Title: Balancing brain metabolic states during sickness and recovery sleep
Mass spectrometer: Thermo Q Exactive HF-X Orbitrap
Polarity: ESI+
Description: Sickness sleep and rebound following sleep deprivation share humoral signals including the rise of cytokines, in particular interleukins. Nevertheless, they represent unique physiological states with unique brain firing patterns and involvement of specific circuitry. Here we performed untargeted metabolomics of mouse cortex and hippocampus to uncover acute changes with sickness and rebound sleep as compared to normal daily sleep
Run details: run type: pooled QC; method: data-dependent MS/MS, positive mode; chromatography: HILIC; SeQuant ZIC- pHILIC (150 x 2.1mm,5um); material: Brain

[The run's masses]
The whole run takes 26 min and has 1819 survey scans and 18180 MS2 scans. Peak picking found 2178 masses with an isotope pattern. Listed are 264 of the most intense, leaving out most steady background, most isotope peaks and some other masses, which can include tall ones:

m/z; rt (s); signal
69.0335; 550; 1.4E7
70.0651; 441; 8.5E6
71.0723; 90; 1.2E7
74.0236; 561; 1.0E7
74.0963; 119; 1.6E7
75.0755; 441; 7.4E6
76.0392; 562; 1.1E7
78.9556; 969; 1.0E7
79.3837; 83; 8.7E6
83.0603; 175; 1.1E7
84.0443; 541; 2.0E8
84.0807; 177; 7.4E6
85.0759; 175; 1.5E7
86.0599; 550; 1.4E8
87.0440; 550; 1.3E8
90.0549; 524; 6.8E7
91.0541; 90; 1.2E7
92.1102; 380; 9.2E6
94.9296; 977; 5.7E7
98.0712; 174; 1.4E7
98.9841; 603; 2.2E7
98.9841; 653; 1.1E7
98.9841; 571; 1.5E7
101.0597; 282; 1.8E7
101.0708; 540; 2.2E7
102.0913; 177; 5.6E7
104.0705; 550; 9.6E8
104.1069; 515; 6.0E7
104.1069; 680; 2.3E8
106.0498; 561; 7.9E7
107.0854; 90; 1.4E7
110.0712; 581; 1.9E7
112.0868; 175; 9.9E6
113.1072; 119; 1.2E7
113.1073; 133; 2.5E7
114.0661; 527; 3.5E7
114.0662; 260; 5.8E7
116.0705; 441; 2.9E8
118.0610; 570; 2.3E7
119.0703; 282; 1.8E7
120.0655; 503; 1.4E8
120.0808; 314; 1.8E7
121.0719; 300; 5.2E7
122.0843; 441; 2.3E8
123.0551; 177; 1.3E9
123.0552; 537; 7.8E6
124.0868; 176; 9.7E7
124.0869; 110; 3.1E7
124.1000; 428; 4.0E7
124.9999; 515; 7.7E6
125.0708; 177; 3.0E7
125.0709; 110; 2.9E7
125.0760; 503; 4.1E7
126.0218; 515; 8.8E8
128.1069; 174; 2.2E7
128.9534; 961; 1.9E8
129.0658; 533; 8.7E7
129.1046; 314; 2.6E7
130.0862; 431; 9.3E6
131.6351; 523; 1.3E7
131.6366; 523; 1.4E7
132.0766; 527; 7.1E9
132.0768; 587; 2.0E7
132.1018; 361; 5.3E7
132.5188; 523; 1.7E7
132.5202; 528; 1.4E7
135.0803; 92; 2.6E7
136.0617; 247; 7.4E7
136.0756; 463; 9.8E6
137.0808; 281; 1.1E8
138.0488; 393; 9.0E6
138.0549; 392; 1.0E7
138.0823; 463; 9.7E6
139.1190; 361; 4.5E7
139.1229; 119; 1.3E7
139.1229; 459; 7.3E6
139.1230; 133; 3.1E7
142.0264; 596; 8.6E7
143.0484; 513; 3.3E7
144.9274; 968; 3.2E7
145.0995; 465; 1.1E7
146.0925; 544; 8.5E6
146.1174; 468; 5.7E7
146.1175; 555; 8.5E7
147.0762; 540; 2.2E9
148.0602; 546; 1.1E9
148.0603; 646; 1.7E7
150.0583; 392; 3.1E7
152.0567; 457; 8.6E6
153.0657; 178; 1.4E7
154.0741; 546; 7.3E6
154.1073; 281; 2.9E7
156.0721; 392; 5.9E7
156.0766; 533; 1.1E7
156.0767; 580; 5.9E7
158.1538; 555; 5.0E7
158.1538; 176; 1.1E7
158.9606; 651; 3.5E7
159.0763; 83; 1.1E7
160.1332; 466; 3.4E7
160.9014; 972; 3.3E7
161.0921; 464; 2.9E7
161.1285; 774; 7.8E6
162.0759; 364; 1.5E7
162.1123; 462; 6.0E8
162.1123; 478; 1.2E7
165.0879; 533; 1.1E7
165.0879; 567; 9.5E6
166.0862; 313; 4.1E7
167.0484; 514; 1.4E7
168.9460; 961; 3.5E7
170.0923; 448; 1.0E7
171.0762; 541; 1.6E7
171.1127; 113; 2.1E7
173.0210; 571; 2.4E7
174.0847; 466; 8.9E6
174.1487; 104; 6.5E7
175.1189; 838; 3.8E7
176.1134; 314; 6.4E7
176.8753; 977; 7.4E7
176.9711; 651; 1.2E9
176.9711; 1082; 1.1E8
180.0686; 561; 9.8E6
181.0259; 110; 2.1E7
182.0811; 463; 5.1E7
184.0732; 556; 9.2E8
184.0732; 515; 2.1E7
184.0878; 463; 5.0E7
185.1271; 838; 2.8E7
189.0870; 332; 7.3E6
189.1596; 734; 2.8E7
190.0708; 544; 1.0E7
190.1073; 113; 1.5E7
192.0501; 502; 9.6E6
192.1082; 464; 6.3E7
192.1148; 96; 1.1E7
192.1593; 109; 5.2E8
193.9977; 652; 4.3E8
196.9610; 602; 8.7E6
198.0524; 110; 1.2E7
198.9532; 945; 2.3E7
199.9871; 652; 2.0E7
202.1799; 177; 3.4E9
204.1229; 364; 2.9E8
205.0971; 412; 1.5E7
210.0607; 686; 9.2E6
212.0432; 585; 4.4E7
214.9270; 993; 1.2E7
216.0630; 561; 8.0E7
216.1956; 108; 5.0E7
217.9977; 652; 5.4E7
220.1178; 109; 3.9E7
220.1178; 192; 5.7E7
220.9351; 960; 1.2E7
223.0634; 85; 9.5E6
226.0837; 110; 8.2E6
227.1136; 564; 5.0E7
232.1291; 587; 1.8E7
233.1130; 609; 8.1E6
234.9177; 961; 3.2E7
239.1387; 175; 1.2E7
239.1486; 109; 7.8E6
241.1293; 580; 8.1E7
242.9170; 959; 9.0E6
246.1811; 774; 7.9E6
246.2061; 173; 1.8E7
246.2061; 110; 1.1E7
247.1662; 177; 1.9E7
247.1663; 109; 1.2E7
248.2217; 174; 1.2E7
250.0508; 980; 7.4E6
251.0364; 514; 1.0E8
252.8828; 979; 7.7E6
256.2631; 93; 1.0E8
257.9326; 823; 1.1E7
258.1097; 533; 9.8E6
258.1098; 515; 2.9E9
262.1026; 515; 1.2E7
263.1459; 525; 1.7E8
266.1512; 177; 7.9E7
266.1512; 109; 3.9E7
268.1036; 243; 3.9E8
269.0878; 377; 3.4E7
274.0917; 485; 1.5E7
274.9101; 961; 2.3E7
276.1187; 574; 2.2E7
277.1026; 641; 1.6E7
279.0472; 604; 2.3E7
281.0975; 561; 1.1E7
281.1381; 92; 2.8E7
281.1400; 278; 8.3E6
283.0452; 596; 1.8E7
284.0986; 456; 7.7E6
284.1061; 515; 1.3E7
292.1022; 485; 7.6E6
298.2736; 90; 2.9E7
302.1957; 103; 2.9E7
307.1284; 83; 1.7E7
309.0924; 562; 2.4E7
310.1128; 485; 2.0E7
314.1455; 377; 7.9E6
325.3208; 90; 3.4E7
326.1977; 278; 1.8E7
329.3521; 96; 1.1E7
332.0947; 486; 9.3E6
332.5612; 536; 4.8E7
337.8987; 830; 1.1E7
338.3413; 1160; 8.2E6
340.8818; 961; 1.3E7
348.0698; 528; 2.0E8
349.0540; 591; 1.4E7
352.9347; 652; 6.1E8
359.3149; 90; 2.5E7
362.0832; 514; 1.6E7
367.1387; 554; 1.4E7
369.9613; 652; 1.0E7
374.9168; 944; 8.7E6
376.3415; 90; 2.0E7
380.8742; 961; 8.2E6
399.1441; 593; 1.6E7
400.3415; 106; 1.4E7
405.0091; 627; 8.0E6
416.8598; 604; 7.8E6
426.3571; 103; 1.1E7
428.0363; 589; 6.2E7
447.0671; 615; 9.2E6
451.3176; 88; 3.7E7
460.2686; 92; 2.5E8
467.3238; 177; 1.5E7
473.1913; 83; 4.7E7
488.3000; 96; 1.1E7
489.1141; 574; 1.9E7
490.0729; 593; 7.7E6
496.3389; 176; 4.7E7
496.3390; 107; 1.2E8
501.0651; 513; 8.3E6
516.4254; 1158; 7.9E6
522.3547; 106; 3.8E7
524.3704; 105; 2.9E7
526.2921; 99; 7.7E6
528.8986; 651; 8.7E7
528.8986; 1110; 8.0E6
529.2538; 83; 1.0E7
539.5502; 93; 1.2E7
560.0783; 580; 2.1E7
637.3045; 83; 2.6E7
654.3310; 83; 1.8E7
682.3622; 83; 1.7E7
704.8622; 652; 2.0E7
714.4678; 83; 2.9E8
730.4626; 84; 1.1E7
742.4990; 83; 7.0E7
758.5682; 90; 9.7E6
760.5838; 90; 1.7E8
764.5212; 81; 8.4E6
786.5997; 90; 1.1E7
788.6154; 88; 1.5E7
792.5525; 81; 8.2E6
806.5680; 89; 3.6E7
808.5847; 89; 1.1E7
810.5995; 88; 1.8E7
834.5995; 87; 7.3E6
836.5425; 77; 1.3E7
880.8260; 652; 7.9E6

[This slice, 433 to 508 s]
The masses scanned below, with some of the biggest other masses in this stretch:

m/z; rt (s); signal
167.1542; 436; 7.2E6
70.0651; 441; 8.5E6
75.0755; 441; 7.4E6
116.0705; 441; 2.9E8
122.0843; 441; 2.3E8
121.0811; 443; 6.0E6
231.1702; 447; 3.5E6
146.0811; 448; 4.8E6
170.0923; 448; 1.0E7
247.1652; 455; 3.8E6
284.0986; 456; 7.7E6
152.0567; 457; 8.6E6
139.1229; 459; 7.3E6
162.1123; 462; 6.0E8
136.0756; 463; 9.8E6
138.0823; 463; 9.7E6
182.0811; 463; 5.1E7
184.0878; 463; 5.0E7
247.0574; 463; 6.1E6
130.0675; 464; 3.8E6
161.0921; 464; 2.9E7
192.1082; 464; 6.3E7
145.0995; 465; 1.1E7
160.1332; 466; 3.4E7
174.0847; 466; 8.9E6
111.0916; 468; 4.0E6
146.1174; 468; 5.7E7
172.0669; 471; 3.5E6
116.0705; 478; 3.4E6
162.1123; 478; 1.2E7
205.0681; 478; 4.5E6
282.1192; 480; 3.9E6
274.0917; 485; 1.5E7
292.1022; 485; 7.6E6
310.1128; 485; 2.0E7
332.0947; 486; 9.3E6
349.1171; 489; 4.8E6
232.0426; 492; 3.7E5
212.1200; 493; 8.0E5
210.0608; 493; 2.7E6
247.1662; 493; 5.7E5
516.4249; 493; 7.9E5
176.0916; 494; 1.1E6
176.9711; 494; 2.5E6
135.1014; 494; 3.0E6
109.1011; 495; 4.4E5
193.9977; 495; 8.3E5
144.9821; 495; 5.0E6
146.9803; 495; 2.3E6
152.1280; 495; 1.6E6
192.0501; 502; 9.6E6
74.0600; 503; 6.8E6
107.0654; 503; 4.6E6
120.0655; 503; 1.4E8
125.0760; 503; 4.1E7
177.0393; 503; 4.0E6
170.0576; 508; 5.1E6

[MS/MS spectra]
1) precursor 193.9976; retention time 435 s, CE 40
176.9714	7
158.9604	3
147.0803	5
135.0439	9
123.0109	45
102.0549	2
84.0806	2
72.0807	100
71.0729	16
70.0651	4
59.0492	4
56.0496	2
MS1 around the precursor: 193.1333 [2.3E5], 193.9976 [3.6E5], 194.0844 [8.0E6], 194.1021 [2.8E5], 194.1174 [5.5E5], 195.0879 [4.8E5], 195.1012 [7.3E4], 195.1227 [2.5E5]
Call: CH10NO6P2+; most likely CH6O6P2 as [M+NH4]+. No structure assigned. Some main peaks are unassigned, so the spectrum may be mixed. The spectrum may be mixed.

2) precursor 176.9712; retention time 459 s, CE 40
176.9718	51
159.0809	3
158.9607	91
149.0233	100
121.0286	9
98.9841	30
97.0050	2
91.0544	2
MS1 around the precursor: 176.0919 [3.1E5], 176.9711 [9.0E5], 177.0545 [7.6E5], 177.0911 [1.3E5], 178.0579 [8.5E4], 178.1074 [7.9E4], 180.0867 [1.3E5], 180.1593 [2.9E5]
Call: Ion formula probably CH7O6P2+. Another ion of the same compound would help confirm this.

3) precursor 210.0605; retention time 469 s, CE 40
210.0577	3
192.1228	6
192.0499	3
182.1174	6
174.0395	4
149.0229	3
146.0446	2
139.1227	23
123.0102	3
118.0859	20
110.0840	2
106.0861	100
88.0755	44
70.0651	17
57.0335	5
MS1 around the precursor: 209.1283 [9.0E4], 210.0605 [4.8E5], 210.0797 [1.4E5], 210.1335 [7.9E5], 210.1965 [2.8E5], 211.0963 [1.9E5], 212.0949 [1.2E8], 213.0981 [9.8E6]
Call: Formula candidates: C6H12NO7+ 0.92. Assuming C6H12NO7+: fragment formulas: 174.0395 C6H8NO5+, 57.0335 C3H5O+. The spectrum may be mixed.

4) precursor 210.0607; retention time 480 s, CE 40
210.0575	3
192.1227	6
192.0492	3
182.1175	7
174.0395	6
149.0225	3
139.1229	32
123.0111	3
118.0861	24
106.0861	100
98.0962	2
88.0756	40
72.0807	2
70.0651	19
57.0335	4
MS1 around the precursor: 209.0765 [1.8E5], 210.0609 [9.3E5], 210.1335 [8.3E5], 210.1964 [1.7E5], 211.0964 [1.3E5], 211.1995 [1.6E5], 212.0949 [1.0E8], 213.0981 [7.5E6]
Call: Ion formula C6H12NO7+; adduct and structure open. Another ion of the same compound would help confirm this.
Peak assignments: 57.0335 C3H5O+; 70.0651 C4H8N+; 88.0756 C4H10NO+; 174.0395 C6H8NO5+ (loss of 2 H2O)

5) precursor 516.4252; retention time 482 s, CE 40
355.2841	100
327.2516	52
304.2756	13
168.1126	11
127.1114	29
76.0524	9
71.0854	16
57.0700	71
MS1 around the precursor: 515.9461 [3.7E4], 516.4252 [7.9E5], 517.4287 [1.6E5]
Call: Ion formula C29H58NO6+; adduct and structure open. Class: Glycerolipids.
Peak assignments: 57.0700 C4H9+; 71.0854 C5H11+; 127.1114 C8H15O+; 327.2516 C19H35O4+; 355.2841 C21H39O4+

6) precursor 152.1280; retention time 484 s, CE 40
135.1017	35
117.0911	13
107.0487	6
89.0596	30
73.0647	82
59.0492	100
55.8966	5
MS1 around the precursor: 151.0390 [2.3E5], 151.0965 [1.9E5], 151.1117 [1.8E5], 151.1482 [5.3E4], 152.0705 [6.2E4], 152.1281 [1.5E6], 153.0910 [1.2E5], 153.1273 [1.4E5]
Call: C6H18NO3+; most likely C6H14O3 as [M+NH4]+. No structure assigned. Class: Organooxygen compounds.
Peak assignments: 59.0492 C3H7O+; 73.0647 C4H9O+; 89.0596 C4H9O2+; 117.0911 C6H13O2+ (loss of H2O + NH3); 135.1017 C6H15O3+ (loss of NH3)

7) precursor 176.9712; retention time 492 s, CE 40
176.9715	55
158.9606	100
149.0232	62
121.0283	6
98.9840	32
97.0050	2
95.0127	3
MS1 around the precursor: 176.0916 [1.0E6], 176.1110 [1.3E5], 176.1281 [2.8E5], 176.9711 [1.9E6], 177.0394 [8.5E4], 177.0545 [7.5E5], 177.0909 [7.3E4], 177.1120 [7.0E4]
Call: [M+H]+ of CH6O6P2; a weak lead is Medronic acid, O=P(O)(O)CP(=O)(O)O or something close to it. Class: Organic phosphonic acids and derivatives.
Chance of each structure for CH6O6P2 [M+H]+: Medronic acid, O=P(O)(O)CP(=O)(O)O 0.48; not listed 0.52
Peak assignments: 158.9606 CH5O5P2+ (loss of H2O); 176.9715 CH7O6P2+ (precursor)

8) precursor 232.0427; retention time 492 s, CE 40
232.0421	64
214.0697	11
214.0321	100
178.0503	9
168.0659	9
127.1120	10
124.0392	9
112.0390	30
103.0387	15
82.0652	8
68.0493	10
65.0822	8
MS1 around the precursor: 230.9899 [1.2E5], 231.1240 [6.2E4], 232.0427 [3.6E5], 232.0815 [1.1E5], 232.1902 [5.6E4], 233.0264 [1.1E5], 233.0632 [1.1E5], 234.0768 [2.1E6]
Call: Neutral losses: H2O to 214.0321. Formula candidates: C6H11NNaO7+ 0.65. If right, neutral C6H11NO7, [M+Na]+. Assuming C6H11NNaO7+: fragment formulas: 214.0321 C6H9NNaO6+, 124.0392 C6H6NO2+, 112.0390 C5H6NO2+, 103.0387 C4H7O3+, 68.0493 C4H6N+.

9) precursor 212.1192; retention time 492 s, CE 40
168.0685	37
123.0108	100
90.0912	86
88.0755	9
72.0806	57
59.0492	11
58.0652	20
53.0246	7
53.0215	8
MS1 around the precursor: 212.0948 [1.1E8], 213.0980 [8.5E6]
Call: Fragments with one fitting formula: 72.0806 C4H10N+, 58.0652 C3H8N+. The spectrum may be mixed.

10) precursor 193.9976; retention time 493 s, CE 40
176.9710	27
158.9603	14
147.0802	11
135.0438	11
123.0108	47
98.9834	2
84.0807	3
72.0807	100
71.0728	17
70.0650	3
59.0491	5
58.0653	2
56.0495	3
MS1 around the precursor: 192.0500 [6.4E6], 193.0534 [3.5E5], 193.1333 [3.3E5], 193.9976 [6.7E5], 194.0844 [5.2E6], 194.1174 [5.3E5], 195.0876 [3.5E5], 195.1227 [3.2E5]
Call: CH10NO6P2+; most likely CH6O6P2 as [M+NH4]+. No structure assigned. The spectrum may be mixed.

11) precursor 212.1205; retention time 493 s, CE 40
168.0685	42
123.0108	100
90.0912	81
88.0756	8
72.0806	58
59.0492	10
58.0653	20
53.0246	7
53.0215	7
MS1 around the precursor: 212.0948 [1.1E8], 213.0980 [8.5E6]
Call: Fragments with one fitting formula: 72.0806 C4H10N+, 58.0653 C3H8N+. The spectrum may be mixed.

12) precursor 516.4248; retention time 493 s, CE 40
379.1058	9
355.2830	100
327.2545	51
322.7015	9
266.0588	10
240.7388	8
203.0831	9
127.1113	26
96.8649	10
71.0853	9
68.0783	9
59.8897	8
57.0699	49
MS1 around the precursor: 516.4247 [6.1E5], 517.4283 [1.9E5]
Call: C29H58NO6+; most likely C29H54O6 as [M+NH4]+. No structure assigned. Class: Glycerolipids.
Peak assignments: 57.0699 C4H9+; 71.0853 C5H11+; 127.1113 C8H15O+; 355.2830 C21H39O4+

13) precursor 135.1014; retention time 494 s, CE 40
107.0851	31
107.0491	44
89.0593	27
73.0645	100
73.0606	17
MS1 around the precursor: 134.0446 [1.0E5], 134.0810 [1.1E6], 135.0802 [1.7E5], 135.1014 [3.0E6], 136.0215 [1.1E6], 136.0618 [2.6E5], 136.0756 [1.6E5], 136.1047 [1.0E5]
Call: C6H15O3+; most likely C6H14O3 as [M+H]+. No structure assigned. Class: Organooxygen compounds.
Chance of each structure for C6H14O3 [M+H]+: 2-(2-Ethoxyethoxy)ethanol, CCOCCOCCO 0.41; 1-(2-ethoxyethoxy)ethanol, CCOCCOC(C)O 0.05; 1-ethoxy-1-methylperoxypropane, CCOC(CC)OOC 0.03; not listed 0.51
Peak assignments: 73.0645 C4H9O+ (loss of C2H6O2); 89.0593 C4H9O2+ (loss of C2H6O)

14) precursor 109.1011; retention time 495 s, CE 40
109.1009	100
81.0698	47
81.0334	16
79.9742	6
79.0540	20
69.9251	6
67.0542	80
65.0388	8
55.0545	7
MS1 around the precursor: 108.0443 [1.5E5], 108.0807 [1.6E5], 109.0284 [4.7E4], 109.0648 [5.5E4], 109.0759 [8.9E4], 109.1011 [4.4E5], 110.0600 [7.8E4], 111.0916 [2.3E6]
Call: Ion formula C8H13+; adduct and structure open.
Peak assignments: 55.0545 C4H7+ (loss of C4H6); 65.0388 C5H5+ (loss of C3H8); 67.0542 C5H7+ (loss of C3H6); 79.0540 C6H7+ (loss of C2H6); 81.0698 C6H9+ (loss of C2H4); 109.1009 C8H13+ (precursor)

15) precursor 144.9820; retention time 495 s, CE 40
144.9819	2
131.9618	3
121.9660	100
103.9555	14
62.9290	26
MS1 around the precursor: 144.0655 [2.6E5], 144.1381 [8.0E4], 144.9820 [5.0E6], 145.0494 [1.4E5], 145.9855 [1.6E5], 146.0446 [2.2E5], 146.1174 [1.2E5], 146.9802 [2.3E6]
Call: Reads as inorganic or metal-containing ion.

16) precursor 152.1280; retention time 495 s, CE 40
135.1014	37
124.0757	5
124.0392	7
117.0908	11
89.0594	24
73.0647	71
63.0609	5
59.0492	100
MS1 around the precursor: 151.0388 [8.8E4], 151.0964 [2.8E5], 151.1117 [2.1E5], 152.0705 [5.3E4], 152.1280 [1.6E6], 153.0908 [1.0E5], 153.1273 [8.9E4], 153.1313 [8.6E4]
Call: C6H18NO3+; most likely C6H14O3 as [M+NH4]+. No structure assigned. Class: Organooxygen compounds.
Peak assignments: 59.0492 C3H7O+; 73.0647 C4H9O+; 89.0594 C4H9O2+; 117.0908 C6H13O2+ (loss of H2O + NH3); 135.1014 C6H15O3+ (loss of NH3)

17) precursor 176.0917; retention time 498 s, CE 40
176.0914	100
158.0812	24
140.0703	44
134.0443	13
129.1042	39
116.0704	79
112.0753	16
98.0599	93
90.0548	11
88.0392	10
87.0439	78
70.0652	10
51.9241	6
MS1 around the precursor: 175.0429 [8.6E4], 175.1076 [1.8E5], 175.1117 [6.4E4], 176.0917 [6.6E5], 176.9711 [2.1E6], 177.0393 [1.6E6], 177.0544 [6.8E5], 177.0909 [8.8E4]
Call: [M+H]+ of C7H13NO4; best candidate, uncertain: Spermidic acid, O=C(O)CCCNCCC(=O)O. Class: Carboxylic acids and derivatives.
Chance of each structure for C7H13NO4 [M+H]+: Spermidic acid, O=C(O)CCCNCCC(=O)O 0.70; not listed 0.30
Peak assignments: 70.0652 C4H8N+; 87.0439 C4H7O2+ (loss of C3H7NO2); 88.0392 C3H6NO2+ (loss of C4H8O2); 90.0548 C3H8NO2+ (loss of C4H6O2); 98.0599 C5H8NO+ (loss of C2H6O3); 112.0753 C6H10NO+ (loss of CH2O2 + H2O); 116.0704 C5H10NO2+ (loss of C2H4O2); 134.0443 C4H8NO4+ (loss of C3H6); 140.0703 C7H10NO2+ (loss of 2 H2O); 158.0812 C7H12NO3+ (loss of H2O); 176.0914 C7H14NO4+ (precursor)

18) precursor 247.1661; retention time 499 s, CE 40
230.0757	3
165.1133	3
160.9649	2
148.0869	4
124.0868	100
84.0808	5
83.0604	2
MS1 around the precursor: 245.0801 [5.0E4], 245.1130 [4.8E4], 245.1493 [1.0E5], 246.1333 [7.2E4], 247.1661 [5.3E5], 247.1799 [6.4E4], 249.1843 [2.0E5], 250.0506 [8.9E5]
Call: Ion formula probably C12H19N6+.
Peak assignments: 84.0808 C5H10N+; 124.0868 C6H10N3+

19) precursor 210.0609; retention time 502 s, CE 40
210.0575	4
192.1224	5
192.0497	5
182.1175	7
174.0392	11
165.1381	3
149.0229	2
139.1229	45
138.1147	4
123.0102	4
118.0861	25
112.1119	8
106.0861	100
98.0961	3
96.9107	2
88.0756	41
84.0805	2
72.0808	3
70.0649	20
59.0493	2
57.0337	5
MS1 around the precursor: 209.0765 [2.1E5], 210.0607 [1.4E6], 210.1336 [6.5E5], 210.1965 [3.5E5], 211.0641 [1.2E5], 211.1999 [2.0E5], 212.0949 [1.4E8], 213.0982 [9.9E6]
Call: Ion formula probably C6H12NO7+. Another ion of the same compound would help confirm this.
Peak assignments: 57.0337 C3H5O+; 70.0649 C4H8N+; 88.0756 C4H10NO+; 174.0392 C6H8NO5+ (loss of 2 H2O); 192.0497 C6H10NO6+ (loss of H2O)

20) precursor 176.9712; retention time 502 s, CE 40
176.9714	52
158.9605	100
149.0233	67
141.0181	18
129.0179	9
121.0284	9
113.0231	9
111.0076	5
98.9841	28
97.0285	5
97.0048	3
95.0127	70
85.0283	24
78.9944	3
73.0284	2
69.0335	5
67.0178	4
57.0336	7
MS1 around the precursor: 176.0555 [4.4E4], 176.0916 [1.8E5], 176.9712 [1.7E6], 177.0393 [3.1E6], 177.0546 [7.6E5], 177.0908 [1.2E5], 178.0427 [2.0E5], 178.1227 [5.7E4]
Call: Ion formula probably CH7O6P2+. Another ion of the same compound would help confirm this. The spectrum may be mixed.

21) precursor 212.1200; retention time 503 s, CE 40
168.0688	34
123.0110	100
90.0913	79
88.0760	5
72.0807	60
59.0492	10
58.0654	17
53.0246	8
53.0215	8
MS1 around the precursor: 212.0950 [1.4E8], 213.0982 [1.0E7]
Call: Fragments with one fitting formula: 72.0807 C4H10N+, 58.0654 C3H8N+. The spectrum may be mixed.

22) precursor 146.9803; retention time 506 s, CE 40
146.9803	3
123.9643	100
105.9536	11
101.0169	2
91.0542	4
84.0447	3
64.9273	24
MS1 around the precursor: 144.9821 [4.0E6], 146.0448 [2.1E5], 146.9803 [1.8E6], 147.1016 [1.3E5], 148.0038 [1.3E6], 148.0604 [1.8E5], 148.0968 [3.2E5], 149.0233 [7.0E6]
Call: Probably not a sample metabolite as such: magnesium adduct ion, MgC2H4N2O2Cl+.

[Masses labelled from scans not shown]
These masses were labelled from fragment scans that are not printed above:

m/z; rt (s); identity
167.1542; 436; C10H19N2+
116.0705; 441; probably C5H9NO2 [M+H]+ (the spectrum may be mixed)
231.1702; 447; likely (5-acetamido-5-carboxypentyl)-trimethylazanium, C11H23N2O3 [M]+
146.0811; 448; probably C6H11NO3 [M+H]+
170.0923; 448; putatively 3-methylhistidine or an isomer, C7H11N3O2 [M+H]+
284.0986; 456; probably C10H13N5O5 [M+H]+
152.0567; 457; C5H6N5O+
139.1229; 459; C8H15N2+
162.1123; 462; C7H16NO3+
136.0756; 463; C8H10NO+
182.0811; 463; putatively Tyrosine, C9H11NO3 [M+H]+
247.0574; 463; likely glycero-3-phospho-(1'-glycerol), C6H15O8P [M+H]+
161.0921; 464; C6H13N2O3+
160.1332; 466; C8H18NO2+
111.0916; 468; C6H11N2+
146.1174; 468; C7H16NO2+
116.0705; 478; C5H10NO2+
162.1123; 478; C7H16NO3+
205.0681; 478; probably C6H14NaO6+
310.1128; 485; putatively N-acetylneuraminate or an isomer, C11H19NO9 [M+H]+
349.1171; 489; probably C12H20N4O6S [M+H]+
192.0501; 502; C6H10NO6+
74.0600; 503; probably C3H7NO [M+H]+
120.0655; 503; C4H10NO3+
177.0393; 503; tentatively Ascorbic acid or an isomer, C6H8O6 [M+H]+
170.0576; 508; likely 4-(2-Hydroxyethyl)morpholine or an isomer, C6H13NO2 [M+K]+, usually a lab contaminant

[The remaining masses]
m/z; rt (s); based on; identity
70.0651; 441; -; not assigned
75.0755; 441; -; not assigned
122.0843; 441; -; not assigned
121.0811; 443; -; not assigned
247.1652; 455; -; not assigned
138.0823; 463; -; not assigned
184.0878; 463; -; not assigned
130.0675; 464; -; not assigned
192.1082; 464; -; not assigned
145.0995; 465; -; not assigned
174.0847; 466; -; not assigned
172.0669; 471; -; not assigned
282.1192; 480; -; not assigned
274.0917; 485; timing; probably [M+H-2H2O]+ of the molecule that gives 310.1128 (putatively N-acetylneuraminate or an isomer)
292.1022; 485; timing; probably [M+H-H2O]+ of the molecule that gives 310.1128 (putatively N-acetylneuraminate or an isomer)
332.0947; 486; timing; probably [M+Na]+ of the molecule that gives 310.1128 (putatively N-acetylneuraminate or an isomer)
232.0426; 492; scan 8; not assigned
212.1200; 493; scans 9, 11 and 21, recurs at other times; not assigned (perhaps background, or a peak's tail)
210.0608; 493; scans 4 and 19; probably C6H12NO7+
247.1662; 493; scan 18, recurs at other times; tentatively C12H19N6+ (perhaps background, or a peak's tail)
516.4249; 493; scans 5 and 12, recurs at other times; probably C29H54O6 [M+NH4]+ (perhaps background, or a peak's tail)
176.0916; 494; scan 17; tentatively Spermidic acid, C7H13NO4 [M+H]+
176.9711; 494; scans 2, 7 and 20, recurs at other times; tentatively Medronic acid or an isomer, CH6O6P2 [M+H]+ (perhaps background, or a peak's tail)
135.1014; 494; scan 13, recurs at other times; probably C6H14O3 [M+H]+ (perhaps background, or a peak's tail)
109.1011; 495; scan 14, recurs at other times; C8H13+ (perhaps background, or a peak's tail)
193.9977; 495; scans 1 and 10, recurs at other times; probably CH6O6P2 [M+NH4]+ (the spectrum may be mixed) (perhaps background, or a peak's tail)
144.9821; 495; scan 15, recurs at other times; probably an inorganic or metal-containing ion (perhaps background, or a peak's tail)
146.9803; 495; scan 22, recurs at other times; probably a magnesium adduct ion (perhaps background, or a peak's tail)
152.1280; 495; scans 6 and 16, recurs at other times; probably C6H14O3 [M+NH4]+ (perhaps background, or a peak's tail)
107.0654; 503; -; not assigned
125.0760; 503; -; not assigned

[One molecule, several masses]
- At 485 s, 4 masses probably come from one molecule, putatively N-acetylneuraminate or an isomer (C11H19NO9): 310.1128 [M+H]+, 332.0947 [M+Na]+, 292.1022 [M+H-H2O]+ and 274.0917 [M+H-2H2O]+.